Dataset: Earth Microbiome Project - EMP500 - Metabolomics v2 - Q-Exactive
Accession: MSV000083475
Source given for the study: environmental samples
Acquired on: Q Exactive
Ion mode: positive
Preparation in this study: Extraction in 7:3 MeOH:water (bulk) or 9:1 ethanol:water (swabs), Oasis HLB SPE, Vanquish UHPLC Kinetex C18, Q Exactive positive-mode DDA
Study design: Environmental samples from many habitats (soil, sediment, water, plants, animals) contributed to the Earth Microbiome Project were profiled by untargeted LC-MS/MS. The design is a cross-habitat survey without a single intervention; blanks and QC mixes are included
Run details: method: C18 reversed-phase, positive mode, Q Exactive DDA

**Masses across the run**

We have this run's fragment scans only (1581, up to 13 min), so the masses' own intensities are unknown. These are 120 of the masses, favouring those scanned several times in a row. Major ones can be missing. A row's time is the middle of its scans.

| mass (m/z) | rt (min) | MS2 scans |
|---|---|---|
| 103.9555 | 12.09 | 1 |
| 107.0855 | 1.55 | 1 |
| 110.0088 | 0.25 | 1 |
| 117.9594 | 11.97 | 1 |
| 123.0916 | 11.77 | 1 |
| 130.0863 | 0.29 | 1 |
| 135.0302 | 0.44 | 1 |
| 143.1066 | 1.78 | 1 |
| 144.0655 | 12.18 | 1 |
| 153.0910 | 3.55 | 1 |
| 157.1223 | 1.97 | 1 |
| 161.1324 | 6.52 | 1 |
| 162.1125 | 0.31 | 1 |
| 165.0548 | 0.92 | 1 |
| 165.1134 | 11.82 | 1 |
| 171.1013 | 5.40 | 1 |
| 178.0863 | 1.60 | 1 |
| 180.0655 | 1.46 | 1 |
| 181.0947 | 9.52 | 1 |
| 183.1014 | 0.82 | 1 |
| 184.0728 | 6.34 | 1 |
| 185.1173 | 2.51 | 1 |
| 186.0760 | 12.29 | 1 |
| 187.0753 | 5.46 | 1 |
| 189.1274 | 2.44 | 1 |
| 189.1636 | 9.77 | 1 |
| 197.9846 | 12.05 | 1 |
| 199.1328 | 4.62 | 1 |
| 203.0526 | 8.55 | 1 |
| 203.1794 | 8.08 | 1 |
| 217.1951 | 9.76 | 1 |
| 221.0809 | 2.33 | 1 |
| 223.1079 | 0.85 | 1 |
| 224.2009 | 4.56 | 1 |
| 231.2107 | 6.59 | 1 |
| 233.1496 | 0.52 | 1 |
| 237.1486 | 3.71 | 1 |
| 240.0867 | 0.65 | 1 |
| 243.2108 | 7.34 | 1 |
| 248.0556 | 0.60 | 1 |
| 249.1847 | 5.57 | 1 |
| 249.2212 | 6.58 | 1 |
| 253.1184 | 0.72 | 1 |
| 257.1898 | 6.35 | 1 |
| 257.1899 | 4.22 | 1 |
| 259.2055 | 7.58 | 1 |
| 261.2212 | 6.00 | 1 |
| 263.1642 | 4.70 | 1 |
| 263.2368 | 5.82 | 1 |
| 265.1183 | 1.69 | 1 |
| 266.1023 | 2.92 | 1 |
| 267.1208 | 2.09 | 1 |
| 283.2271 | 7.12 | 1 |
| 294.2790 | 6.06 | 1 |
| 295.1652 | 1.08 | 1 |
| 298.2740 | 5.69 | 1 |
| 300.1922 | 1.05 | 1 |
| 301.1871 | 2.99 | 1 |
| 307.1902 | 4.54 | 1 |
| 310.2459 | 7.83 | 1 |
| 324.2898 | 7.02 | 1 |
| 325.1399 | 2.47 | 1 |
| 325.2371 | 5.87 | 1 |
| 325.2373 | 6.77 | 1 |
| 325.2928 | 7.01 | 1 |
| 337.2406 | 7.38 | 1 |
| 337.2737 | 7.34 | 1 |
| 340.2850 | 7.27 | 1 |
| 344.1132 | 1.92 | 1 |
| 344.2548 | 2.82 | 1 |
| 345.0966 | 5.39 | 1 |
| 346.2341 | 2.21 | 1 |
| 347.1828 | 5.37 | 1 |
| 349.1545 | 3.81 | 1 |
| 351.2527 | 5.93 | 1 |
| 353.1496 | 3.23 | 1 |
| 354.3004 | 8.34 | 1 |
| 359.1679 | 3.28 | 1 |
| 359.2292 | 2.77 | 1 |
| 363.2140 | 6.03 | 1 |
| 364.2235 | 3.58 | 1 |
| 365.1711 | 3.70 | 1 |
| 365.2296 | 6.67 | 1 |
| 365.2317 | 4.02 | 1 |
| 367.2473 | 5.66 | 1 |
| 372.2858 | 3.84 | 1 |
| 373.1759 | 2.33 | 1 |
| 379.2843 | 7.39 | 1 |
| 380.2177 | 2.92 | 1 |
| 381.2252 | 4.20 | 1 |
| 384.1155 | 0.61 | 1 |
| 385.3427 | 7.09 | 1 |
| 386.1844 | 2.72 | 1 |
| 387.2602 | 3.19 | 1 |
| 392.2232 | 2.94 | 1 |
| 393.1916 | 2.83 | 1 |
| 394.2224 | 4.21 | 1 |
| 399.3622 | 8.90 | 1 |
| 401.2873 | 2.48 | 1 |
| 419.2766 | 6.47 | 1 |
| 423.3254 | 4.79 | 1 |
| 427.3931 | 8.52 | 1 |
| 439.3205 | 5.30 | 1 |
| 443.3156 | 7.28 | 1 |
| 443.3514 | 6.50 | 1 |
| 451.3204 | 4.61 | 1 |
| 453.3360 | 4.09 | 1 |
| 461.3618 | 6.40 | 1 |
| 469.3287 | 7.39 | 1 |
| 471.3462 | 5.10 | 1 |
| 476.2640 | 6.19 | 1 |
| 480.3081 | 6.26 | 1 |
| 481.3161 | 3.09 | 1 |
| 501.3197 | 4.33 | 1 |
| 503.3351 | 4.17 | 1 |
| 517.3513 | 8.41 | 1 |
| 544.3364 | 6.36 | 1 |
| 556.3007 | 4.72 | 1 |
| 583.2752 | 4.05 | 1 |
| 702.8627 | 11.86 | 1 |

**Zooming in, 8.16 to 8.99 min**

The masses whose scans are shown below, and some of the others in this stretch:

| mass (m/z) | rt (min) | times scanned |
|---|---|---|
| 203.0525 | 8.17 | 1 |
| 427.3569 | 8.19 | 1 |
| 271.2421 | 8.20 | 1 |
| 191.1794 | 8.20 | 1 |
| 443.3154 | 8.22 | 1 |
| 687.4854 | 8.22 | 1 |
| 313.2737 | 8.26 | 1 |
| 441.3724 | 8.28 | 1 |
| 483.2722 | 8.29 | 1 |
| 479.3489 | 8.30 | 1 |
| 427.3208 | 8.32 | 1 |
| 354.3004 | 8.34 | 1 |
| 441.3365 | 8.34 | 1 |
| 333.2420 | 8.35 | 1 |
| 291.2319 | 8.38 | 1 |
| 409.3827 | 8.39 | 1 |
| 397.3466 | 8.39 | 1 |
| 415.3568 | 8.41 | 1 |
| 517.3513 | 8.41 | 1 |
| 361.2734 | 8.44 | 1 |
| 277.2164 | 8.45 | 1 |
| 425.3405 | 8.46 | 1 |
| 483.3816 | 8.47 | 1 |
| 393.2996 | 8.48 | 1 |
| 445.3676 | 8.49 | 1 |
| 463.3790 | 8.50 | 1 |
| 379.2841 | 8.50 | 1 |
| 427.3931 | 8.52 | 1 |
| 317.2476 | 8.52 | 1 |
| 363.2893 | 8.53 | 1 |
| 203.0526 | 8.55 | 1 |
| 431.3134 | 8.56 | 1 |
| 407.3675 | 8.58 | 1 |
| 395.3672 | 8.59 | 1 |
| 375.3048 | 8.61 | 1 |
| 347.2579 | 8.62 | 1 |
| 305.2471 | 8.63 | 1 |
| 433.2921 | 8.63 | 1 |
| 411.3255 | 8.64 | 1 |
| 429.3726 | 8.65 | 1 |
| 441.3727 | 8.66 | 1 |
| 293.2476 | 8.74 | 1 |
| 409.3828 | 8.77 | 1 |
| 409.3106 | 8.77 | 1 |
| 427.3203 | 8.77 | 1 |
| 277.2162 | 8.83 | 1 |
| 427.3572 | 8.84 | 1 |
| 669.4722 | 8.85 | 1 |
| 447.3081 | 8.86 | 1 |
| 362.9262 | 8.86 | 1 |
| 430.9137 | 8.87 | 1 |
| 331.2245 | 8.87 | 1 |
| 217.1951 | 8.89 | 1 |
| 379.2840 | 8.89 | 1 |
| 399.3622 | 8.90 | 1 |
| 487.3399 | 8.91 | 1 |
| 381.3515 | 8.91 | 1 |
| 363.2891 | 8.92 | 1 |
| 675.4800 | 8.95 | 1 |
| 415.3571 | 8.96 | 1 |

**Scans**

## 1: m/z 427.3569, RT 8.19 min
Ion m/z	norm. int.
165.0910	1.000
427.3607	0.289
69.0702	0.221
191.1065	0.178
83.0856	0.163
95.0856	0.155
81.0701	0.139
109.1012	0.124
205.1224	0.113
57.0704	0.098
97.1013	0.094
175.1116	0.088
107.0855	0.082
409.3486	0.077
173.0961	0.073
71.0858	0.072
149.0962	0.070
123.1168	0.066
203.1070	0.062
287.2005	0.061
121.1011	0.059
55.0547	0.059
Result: Ion formula C29H47O2+; adduct and structure open.
Peaks:
427.3607 C29H47O2+ (precursor)
287.2005 C19H27O2+
205.1224 C13H17O2+
203.1070 C13H15O2+
191.1065 C12H15O2+
175.1116 C12H15O+
173.0961 C12H13O+
165.0910 C10H13O2+
149.0962 C10H13O+
123.1168 C9H15+
109.1012 C8H13+
107.0855 C8H11+
97.1013 C7H13+
95.0856 C7H11+
83.0856 C6H11+
81.0701 C6H9+
71.0858 C5H11+
69.0702 C5H9+
57.0704 C4H9+
55.0547 C4H7+

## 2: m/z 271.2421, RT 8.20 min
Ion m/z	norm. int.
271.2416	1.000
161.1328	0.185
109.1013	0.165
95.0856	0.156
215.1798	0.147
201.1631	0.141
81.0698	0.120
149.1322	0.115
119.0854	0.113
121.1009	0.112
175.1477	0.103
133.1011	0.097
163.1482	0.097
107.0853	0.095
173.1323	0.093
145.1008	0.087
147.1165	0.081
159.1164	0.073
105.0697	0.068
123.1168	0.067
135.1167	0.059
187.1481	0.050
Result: Ion formula C20H31+; adduct and structure open.
Peaks:
271.2416 C20H31+ (precursor)
215.1798 C16H23+ (loss of C4H8)
201.1631 C15H21+ (loss of C5H10)
187.1481 C14H19+ (loss of C6H12)
175.1477 C13H19+ (loss of C7H12)
173.1323 C13H17+ (loss of C7H14)
163.1482 C12H19+
161.1328 C12H17+
159.1164 C12H15+
149.1322 C11H17+
145.1008 C11H13+
123.1168 C9H15+
119.0854 C9H11+
109.1013 C8H13+
107.0853 C8H11+
105.0697 C8H9+
95.0856 C7H11+
81.0698 C6H9+

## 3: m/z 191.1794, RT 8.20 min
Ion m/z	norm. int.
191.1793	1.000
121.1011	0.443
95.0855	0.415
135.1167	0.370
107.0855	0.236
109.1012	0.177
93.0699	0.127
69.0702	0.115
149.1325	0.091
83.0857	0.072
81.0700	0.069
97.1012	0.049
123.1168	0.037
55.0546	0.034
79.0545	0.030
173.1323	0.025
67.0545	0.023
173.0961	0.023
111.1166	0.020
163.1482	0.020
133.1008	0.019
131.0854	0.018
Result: Ion formula C14H23+; adduct and structure open.
Peaks:
191.1793 C14H23+ (precursor)
163.1482 C12H19+ (loss of C2H4)
149.1325 C11H17+ (loss of C3H6)
123.1168 C9H15+ (loss of C5H8)
111.1166 C8H15+ (loss of C6H8)
109.1012 C8H13+ (loss of C6H10)
107.0855 C8H11+ (loss of C6H12)
97.1012 C7H13+ (loss of C7H10)
95.0855 C7H11+ (loss of C7H12)
93.0699 C7H9+ (loss of C7H14)
83.0857 C6H11+
81.0700 C6H9+
79.0545 C6H7+
69.0702 C5H9+
67.0545 C5H7+
55.0546 C4H7+

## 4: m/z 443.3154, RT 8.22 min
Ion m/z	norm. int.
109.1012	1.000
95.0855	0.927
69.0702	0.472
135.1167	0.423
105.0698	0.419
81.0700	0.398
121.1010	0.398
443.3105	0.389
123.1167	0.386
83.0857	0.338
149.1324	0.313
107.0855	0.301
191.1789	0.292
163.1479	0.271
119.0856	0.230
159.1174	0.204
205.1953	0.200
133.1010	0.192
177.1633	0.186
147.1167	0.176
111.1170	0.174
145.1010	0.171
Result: Ion formula probably C28H43O4+.
Peaks:
443.3105 C28H43O4+ (precursor)
205.1953 C15H25+
191.1789 C14H23+
177.1633 C13H21+
163.1479 C12H19+
159.1174 C12H15+
149.1324 C11H17+
145.1010 C11H13+
123.1167 C9H15+
119.0856 C9H11+
111.1170 C8H15+
109.1012 C8H13+
107.0855 C8H11+
105.0698 C8H9+
95.0855 C7H11+
83.0857 C6H11+
81.0700 C6H9+
69.0702 C5H9+

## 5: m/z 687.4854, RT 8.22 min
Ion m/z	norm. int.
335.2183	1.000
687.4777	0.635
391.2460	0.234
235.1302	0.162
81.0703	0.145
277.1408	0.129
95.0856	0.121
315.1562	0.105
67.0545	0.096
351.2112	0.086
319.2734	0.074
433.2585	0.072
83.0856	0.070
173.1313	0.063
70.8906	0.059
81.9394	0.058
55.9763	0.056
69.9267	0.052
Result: Small ions: 95.0856 C7H11+, 83.0856 C6H11+, 81.0703 C6H9+, 67.0545 C5H7+.

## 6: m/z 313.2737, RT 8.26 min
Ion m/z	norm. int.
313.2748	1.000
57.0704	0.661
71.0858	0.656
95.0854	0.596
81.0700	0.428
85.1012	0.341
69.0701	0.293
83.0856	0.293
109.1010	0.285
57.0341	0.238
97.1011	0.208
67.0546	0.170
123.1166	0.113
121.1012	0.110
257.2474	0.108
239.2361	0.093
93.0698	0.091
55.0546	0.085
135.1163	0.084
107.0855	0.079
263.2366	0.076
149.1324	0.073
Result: Ion formula C19H37O3+; adduct and structure open. Class: Glycerolipids.
Peaks:
313.2748 C19H37O3+ (precursor)
263.2366 C18H31O+
257.2474 C16H33O2+ (loss of C3H4O)
239.2361 C16H31O+ (loss of C3H6O2)
149.1324 C11H17+
123.1166 C9H15+
109.1010 C8H13+
107.0855 C8H11+
97.1011 C7H13+
95.0854 C7H11+
93.0698 C7H9+
85.1012 C6H13+
83.0856 C6H11+
81.0700 C6H9+
71.0858 C5H11+
69.0701 C5H9+
67.0546 C5H7+
57.0704 C4H9+
57.0341 C3H5O+
55.0546 C4H7+

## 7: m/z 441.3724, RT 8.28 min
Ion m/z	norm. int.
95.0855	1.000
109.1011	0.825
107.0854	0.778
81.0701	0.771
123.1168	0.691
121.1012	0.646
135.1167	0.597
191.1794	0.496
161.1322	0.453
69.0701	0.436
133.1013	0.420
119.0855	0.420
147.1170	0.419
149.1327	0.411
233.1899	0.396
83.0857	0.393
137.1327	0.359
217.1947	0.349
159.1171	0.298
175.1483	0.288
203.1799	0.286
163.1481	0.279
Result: C30H52O4, seen as [M+H-2H2O]+. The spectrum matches Protopanaxatriol, C1C(O)C2C(C(C)(O)CCC=C(C)C)CCC2(C)C2(C)CC(O)C3C(C)(C)C(O)CCC3(C)C12 (MSI level 2).
Peaks:
217.1947 C16H25+
203.1799 C15H23+
191.1794 C14H23+
175.1483 C13H19+
163.1481 C12H19+
161.1322 C12H17+
159.1171 C12H15+
149.1327 C11H17+
123.1168 C9H15+
119.0855 C9H11+
109.1011 C8H13+
107.0854 C8H11+
95.0855 C7H11+
83.0857 C6H11+
81.0701 C6H9+
69.0701 C5H9+

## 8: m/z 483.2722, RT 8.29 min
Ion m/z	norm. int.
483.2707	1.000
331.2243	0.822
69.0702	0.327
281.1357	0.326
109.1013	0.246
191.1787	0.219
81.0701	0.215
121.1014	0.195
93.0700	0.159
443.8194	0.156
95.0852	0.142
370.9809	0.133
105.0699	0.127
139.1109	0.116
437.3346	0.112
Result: Ion formula probably C27H40NaO6+. Another ion of the same compound would help confirm this.
Peaks:
483.2707 C27H40NaO6+ (precursor)
331.2243 C19H32NaO3+
281.1357 C13H22NaO5+
191.1787 C14H23+
139.1109 C9H15O+
109.1013 C8H13+
105.0699 C8H9+
95.0852 C7H11+
93.0700 C7H9+
81.0701 C6H9+
69.0702 C5H9+

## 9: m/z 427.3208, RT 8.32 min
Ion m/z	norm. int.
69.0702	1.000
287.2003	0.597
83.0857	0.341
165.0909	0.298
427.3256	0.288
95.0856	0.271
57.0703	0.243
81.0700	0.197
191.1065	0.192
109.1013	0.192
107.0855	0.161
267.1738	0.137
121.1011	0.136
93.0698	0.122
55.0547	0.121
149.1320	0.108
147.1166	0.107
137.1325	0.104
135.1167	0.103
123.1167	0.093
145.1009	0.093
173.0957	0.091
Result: Level 3: related to the [M+H]+ ion of Ergosterol peroxide, CC(C)C(C)C=CC(C)C1CCC2C1(C)CCC1C23C=CC2(CC(O)CCC12C)OO3, with -H2 (-2.0157 Da). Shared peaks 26, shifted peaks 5. Formula C28H42O3, [M+H]+. Treat the relationship as a lead only.
Peaks:
427.3256 C28H43O3+ (precursor)
267.1738 C19H23O+
191.1065 C12H15O2+
173.0957 C12H13O+
149.1320 C11H17+
145.1009 C11H13+
137.1325 C10H17+
123.1167 C9H15+
109.1013 C8H13+
107.0855 C8H11+
95.0856 C7H11+
93.0698 C7H9+
83.0857 C6H11+
81.0700 C6H9+
69.0702 C5H9+
57.0703 C4H9+
55.0547 C4H7+

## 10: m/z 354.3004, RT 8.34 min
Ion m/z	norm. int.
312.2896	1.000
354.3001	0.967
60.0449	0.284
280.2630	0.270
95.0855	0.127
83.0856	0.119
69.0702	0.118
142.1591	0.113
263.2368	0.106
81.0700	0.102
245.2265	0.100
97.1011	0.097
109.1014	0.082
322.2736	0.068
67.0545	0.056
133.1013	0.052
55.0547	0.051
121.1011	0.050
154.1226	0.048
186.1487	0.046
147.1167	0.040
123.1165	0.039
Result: Ion formula C21H40NO3+; adduct and structure open.
Peaks:
354.3001 C21H40NO3+ (precursor)
322.2736 C20H36NO2+ (loss of CH4O)
312.2896 C19H38NO2+ (loss of C2H2O)
280.2630 C18H34NO+ (loss of C3H6O2)
263.2368 C18H31O+ (loss of C3H9NO2)
245.2265 C18H29+
186.1487 C10H20NO2+
154.1226 C9H16NO+
142.1591 C9H20N+
109.1014 C8H13+
97.1011 C7H13+
95.0855 C7H11+
83.0856 C6H11+
81.0700 C6H9+
69.0702 C5H9+
67.0545 C5H7+
60.0449 C2H6NO+
55.0547 C4H7+

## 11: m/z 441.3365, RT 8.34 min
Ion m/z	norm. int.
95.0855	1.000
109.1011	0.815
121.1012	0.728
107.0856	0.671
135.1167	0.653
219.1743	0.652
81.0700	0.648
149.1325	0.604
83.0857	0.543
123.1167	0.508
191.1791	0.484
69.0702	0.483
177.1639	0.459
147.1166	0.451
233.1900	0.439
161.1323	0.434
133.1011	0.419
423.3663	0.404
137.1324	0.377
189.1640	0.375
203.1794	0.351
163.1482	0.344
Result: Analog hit: Beta-Boswellic acid | CC1CCC2(C)CCC3(C)C(=CCC4C5(C)CCC(O)C(C)(C(=O)O)C5CCC43C)C2C1C | [M+H-H2O]+ | delta +1.9793 | +O -CH2. (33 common, 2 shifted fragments) That gives C29H45O3+. The formula is firmer than the structure.
Peaks:
233.1900 C16H25O+
219.1743 C15H23O+
203.1794 C15H23+
191.1791 C14H23+
189.1640 C14H21+
177.1639 C13H21+
163.1482 C12H19+
161.1323 C12H17+
149.1325 C11H17+
137.1324 C10H17+
123.1167 C9H15+
109.1011 C8H13+
107.0856 C8H11+
95.0855 C7H11+
83.0857 C6H11+
81.0700 C6H9+
69.0702 C5H9+

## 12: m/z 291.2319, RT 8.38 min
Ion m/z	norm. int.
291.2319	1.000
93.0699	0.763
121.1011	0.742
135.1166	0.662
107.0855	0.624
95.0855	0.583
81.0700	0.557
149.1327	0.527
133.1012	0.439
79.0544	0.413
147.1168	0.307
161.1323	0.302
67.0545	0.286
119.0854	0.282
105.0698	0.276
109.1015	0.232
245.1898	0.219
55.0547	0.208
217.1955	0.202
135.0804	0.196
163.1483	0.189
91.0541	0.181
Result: Ion formula C19H31O2+; adduct and structure open. Class: Fatty Acyls.
Peaks:
291.2319 C19H31O2+ (precursor)
245.1898 C17H25O+ (loss of C2H6O)
217.1955 C16H25+ (loss of C3H6O2)
163.1483 C12H19+
161.1323 C12H17+
149.1327 C11H17+
135.0804 C9H11O+
119.0854 C9H11+
109.1015 C8H13+
107.0855 C8H11+
105.0698 C8H9+
95.0855 C7H11+
93.0699 C7H9+
91.0541 C7H7+
81.0700 C6H9+
79.0544 C6H7+
67.0545 C5H7+
55.0547 C4H7+

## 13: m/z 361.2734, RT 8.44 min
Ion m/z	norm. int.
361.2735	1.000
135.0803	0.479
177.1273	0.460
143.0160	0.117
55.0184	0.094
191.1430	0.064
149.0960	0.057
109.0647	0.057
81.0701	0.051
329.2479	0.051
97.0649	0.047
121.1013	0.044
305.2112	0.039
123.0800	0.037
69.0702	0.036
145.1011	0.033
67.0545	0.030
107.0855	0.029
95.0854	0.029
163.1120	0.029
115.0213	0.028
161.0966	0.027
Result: Ion formula C23H37O3+; adduct and structure open.
Peaks:
361.2735 C23H37O3+ (precursor)
329.2479 C22H33O2+ (loss of CH4O)
305.2112 C19H29O3+ (loss of C4H8)
191.1430 C13H19O+
177.1273 C12H17O+
163.1120 C11H15O+
161.0966 C11H13O+
149.0960 C10H13O+
145.1011 C11H13+
135.0803 C9H11O+
123.0800 C8H11O+
109.0647 C7H9O+
107.0855 C8H11+
97.0649 C6H9O+
95.0854 C7H11+
81.0701 C6H9+
69.0702 C5H9+
67.0545 C5H7+
55.0184 C3H3O+

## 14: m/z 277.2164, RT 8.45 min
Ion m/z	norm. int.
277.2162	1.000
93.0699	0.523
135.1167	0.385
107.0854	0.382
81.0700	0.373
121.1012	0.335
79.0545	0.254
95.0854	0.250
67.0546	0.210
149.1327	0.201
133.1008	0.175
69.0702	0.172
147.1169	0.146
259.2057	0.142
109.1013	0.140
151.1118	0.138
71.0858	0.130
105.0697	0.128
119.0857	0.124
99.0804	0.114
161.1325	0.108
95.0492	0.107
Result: Ion formula C18H29O2+; adduct and structure open.
Peaks:
277.2162 C18H29O2+ (precursor)
259.2057 C18H27O+ (loss of H2O)
161.1325 C12H17+
151.1118 C10H15O+
149.1327 C11H17+
119.0857 C9H11+
109.1013 C8H13+
107.0854 C8H11+
105.0697 C8H9+
99.0804 C6H11O+
95.0854 C7H11+
95.0492 C6H7O+
93.0699 C7H9+
81.0700 C6H9+
79.0545 C6H7+
71.0858 C5H11+
69.0702 C5H9+
67.0546 C5H7+

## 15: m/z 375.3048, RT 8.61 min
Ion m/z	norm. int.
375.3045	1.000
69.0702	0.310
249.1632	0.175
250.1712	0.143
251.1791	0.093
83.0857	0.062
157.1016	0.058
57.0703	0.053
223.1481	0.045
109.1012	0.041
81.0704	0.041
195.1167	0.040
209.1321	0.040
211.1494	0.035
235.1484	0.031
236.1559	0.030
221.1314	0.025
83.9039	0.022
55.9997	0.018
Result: Ion formula C28H39+; adduct and structure open.
Peaks:
375.3045 C28H39+ (precursor)
251.1791 C19H23+
250.1712 C19H22+•
249.1632 C19H21+
235.1484 C18H19+
223.1481 C17H19+
209.1321 C16H17+
195.1167 C15H15+
157.1016 C12H13+
109.1012 C8H13+
83.0857 C6H11+
81.0704 C6H9+
69.0702 C5H9+
57.0703 C4H9+

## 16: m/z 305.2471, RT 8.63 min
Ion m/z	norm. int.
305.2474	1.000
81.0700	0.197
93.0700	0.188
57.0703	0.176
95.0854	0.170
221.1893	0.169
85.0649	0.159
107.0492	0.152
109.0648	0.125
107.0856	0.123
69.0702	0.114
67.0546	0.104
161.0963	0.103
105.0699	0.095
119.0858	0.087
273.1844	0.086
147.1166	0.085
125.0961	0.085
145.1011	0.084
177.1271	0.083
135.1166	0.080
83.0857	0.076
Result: Ion formula C20H33O2+; adduct and structure open.
Peaks:
305.2474 C20H33O2+ (precursor)
221.1893 C15H25O+ (loss of C5H8O)
177.1271 C12H17O+
161.0963 C11H13O+
145.1011 C11H13+
125.0961 C8H13O+
119.0858 C9H11+
109.0648 C7H9O+
107.0856 C8H11+
107.0492 C7H7O+
105.0699 C8H9+
95.0854 C7H11+
93.0700 C7H9+
85.0649 C5H9O+
83.0857 C6H11+
81.0700 C6H9+
69.0702 C5H9+
67.0546 C5H7+
57.0703 C4H9+

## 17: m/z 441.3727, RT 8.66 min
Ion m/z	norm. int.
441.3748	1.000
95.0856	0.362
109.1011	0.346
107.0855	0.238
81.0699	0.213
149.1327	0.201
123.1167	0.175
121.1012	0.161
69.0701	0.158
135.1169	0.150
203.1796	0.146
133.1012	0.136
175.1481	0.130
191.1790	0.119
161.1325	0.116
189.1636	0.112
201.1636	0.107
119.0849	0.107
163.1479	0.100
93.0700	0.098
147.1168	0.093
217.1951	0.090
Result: Ion formula C30H49O2+; adduct and structure open.
Peaks:
441.3748 C30H49O2+ (precursor)
217.1951 C16H25+
203.1796 C15H23+
201.1636 C15H21+
191.1790 C14H23+
189.1636 C14H21+
175.1481 C13H19+
163.1479 C12H19+
161.1325 C12H17+
149.1327 C11H17+
123.1167 C9H15+
119.0849 C9H11+
109.1011 C8H13+
107.0855 C8H11+
95.0856 C7H11+
93.0700 C7H9+
81.0699 C6H9+
69.0701 C5H9+

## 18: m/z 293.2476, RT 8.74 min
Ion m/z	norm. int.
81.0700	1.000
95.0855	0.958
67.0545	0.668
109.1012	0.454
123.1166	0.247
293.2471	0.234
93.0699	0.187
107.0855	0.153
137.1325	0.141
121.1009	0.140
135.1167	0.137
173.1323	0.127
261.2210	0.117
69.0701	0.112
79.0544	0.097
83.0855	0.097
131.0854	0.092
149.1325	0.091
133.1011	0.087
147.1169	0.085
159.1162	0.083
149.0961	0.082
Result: Tentatively the lipid FA 18:3 methyl ester (C19H32O2, [M+H]+).
Peaks:
293.2471 C19H33O2+ (precursor)
261.2210 C18H29O+ (loss of CH4O)
159.1162 C12H15+
149.1325 C11H17+
149.0961 C10H13O+
137.1325 C10H17+
131.0854 C10H11+
123.1166 C9H15+
109.1012 C8H13+
107.0855 C8H11+
95.0855 C7H11+
93.0699 C7H9+
83.0855 C6H11+
81.0700 C6H9+
79.0544 C6H7+
69.0701 C5H9+
67.0545 C5H7+

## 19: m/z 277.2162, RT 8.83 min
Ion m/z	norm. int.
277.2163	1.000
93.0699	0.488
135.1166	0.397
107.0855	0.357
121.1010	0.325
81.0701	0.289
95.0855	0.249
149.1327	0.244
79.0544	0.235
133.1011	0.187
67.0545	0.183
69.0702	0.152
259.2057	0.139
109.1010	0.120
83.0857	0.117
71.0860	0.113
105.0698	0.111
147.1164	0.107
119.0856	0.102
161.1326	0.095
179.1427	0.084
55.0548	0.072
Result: Ion formula C18H29O2+; adduct and structure open.
Peaks:
277.2163 C18H29O2+ (precursor)
259.2057 C18H27O+ (loss of H2O)
179.1427 C12H19O+ (loss of C6H10O)
161.1326 C12H17+
149.1327 C11H17+
119.0856 C9H11+
109.1010 C8H13+
107.0855 C8H11+
105.0698 C8H9+
95.0855 C7H11+
93.0699 C7H9+
83.0857 C6H11+
81.0701 C6H9+
79.0544 C6H7+
71.0860 C5H11+
69.0702 C5H9+
67.0545 C5H7+
55.0548 C4H7+

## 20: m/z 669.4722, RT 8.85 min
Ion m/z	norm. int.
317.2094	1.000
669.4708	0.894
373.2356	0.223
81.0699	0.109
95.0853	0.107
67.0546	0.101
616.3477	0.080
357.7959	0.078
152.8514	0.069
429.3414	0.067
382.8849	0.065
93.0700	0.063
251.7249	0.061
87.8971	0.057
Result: Ion formula probably C39H66NaO7+. The call may need more than this one scan.
Peaks:
669.4708 C39H66NaO7+ (precursor)
373.2356 C21H34NaO4+
317.2094 C18H30NaO3+
95.0853 C7H11+
93.0700 C7H9+
81.0699 C6H9+
67.0546 C5H7+

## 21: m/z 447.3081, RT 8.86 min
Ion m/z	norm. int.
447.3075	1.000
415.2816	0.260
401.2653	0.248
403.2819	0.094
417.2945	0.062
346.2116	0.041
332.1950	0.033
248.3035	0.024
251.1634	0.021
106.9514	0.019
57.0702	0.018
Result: Ion formula probably C25H44NaO5+. A better scan would help confirm this.
Peaks:
447.3075 C25H44NaO5+ (precursor)
415.2816 C24H40NaO4+ (loss of CH4O)
403.2819 C23H40NaO4+ (loss of C2H4O)
401.2653 C23H38NaO4+ (loss of C2H6O)
346.2116 C19H31NaO4+•
332.1950 C18H29NaO4+•
251.1634 C15H23O3+
57.0702 C4H9+

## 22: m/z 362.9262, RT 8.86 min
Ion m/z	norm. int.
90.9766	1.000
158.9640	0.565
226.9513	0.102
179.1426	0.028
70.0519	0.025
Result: Likely salt cluster ion.

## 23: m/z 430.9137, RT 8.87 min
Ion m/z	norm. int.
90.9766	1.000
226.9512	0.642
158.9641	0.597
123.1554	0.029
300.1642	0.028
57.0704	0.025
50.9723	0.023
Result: Likely salt cluster ion.

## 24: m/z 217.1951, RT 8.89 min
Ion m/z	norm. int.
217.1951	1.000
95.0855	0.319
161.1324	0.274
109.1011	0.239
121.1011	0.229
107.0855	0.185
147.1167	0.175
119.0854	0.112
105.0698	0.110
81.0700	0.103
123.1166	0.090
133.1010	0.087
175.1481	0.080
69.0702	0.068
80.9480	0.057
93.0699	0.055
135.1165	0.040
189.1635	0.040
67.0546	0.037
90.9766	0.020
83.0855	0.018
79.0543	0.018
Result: Ion formula C16H25+; adduct and structure open.
Peaks:
217.1951 C16H25+ (precursor)
189.1635 C14H21+ (loss of C2H4)
175.1481 C13H19+ (loss of C3H6)
161.1324 C12H17+ (loss of C4H8)
123.1166 C9H15+ (loss of C7H10)
119.0854 C9H11+ (loss of C7H14)
109.1011 C8H13+
107.0855 C8H11+
105.0698 C8H9+
95.0855 C7H11+
93.0699 C7H9+
83.0855 C6H11+
81.0700 C6H9+
79.0543 C6H7+
69.0702 C5H9+
67.0546 C5H7+

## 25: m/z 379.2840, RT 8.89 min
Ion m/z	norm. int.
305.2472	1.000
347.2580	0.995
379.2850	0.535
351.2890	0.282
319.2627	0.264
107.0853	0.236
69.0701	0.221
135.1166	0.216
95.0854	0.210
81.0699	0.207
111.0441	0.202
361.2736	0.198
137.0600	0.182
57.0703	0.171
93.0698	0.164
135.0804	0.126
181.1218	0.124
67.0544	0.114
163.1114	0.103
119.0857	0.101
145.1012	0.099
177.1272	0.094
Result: Ion formula C23H39O4+; adduct and structure open.
Peaks:
379.2850 C23H39O4+ (precursor)
361.2736 C23H37O3+ (loss of H2O)
351.2890 C22H39O3+ (loss of CO)
347.2580 C22H35O3+ (loss of CH4O)
319.2627 C21H35O2+ (loss of C2H4O2)
305.2472 C20H33O2+ (loss of C3H6O2)
181.1218 C11H17O2+
177.1272 C12H17O+
163.1114 C11H15O+
145.1012 C11H13+
137.0600 C8H9O2+
135.0804 C9H11O+
119.0857 C9H11+
111.0441 C6H7O2+
107.0853 C8H11+
95.0854 C7H11+
93.0698 C7H9+
81.0699 C6H9+
69.0701 C5H9+
67.0544 C5H7+
57.0703 C4H9+

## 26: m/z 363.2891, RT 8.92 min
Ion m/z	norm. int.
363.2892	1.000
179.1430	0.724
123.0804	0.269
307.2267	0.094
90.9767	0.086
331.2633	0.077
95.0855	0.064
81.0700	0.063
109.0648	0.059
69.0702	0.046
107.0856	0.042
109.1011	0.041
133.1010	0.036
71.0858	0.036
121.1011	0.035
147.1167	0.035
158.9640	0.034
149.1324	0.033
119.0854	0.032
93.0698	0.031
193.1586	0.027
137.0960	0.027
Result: Tentatively methyl 11-(3,4-dimethyl-5-pentylfuran-2-yl)undec-10-enoate, CCCCCc1oc(C=CCCCCCCCCC(=O)OC)c(C)c1C or a related isomer (C23H38O3, [M+H]+).
Peaks:
363.2892 C23H39O3+ (precursor)
331.2633 C22H35O2+ (loss of CH4O)
307.2267 C19H31O3+ (loss of C4H8)
179.1430 C12H19O+
149.1324 C11H17+
123.0804 C8H11O+
119.0854 C9H11+
109.1011 C8H13+
109.0648 C7H9O+
107.0856 C8H11+
95.0855 C7H11+
93.0698 C7H9+
81.0700 C6H9+
71.0858 C5H11+
69.0702 C5H9+

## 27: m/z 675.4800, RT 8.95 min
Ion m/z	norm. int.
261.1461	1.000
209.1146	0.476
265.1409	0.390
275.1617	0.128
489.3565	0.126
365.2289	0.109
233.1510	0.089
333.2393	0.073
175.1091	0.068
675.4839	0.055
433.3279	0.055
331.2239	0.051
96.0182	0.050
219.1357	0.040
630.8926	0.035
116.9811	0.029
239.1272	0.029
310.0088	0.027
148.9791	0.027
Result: Ion formula probably C38H68NaO8+.
Peaks:
675.4839 C38H68NaO8+ (precursor)
433.3279 C25H46NaO4+
365.2289 C19H34NaO5+
333.2393 C19H34NaO3+
331.2239 C19H32NaO3+
275.1617 C15H24NaO3+
265.1409 C13H22NaO4+
261.1461 C14H22NaO3+
233.1510 C13H22NaO2+
219.1357 C12H20NaO2+
209.1146 C10H18NaO3+
175.1091 C10H16NaO+

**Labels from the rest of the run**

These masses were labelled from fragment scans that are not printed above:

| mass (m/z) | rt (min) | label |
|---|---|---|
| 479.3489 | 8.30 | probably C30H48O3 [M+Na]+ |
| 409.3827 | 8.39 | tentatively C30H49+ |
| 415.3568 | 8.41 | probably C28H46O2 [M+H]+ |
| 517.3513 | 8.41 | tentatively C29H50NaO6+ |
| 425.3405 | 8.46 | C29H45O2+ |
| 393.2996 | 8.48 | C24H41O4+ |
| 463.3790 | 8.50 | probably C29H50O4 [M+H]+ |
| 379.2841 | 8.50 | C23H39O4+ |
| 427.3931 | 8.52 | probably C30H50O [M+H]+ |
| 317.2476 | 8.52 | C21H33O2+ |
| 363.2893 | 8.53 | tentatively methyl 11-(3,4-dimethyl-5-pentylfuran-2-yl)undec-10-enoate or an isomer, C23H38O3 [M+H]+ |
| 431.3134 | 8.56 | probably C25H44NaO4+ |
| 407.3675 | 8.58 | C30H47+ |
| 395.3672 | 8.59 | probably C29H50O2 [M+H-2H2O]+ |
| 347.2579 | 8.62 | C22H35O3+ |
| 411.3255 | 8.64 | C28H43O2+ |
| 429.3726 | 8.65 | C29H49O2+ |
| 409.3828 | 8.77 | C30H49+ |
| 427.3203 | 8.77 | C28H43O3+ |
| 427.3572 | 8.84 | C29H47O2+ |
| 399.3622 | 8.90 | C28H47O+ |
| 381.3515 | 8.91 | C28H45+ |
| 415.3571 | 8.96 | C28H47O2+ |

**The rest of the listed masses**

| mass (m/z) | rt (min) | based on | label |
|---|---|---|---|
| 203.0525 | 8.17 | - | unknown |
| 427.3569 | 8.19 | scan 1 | C29H47O2+ |
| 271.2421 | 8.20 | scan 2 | C20H31+ |
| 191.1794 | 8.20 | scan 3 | C14H23+ |
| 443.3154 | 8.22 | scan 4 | tentatively C28H43O4+ |
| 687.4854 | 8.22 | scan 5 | unknown |
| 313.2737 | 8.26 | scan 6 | C19H37O3+ |
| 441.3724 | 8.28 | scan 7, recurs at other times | putatively Protopanaxatriol, C30H52O4 [M+H-2H2O]+ (perhaps background, or a peak's tail) |
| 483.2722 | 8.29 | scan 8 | tentatively C27H40NaO6+ |
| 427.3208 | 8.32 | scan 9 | probably C28H42O3 [M+H]+ |
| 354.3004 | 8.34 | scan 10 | C21H40NO3+ |
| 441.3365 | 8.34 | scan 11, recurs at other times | C29H45O3+ (perhaps background, or a peak's tail) |
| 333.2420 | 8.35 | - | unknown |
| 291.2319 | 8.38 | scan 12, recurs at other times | C19H31O2+ (perhaps background, or a peak's tail) |
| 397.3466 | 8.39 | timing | probably [M+H-H2O]+ of the molecule that gives 415.3568 (C28H46O2) |
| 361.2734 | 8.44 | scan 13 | C23H37O3+ |
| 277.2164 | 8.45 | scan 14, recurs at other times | C18H29O2+ (perhaps background, or a peak's tail) |
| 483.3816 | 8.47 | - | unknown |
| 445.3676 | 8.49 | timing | probably [M+H-H2O]+ of the molecule that gives 463.3790 (C29H50O4) |
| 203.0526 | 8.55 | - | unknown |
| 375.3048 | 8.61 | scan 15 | C28H39+ |
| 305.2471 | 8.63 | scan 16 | C20H33O2+ |
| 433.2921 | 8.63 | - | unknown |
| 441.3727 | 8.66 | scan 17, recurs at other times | C30H49O2+ (perhaps background, or a peak's tail) |
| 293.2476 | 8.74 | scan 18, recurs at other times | tentatively FA 18:3 methyl ester, C19H32O2 [M+H]+ (perhaps background, or a peak's tail) |
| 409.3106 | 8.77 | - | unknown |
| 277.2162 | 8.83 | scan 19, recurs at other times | C18H29O2+ (perhaps background, or a peak's tail) |
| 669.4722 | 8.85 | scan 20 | tentatively C39H66NaO7+ |
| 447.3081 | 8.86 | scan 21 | tentatively C25H44NaO5+ |
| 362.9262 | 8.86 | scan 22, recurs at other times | probably a salt cluster ion (perhaps background, or a peak's tail) |
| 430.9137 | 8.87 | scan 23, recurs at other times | probably a salt cluster ion (perhaps background, or a peak's tail) |
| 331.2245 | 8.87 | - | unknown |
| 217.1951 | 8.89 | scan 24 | C16H25+ |
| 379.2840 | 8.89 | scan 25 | C23H39O4+ |
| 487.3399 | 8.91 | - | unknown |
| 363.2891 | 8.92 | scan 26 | tentatively methyl 11-(3,4-dimethyl-5-pentylfuran-2-yl)undec-10-enoate or an isomer, C23H38O3 [M+H]+ |
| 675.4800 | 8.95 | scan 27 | tentatively C38H68NaO8+ |

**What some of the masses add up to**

- At 8.41 min, 2 masses probably come from one molecule, C28H46O2: 415.3568 [M+H]+ and 397.3466 [M+H-H2O]+.
- At 8.50 min, 2 masses probably come from one molecule, C29H50O4: 463.3790 [M+H]+ and 445.3676 [M+H-H2O]+.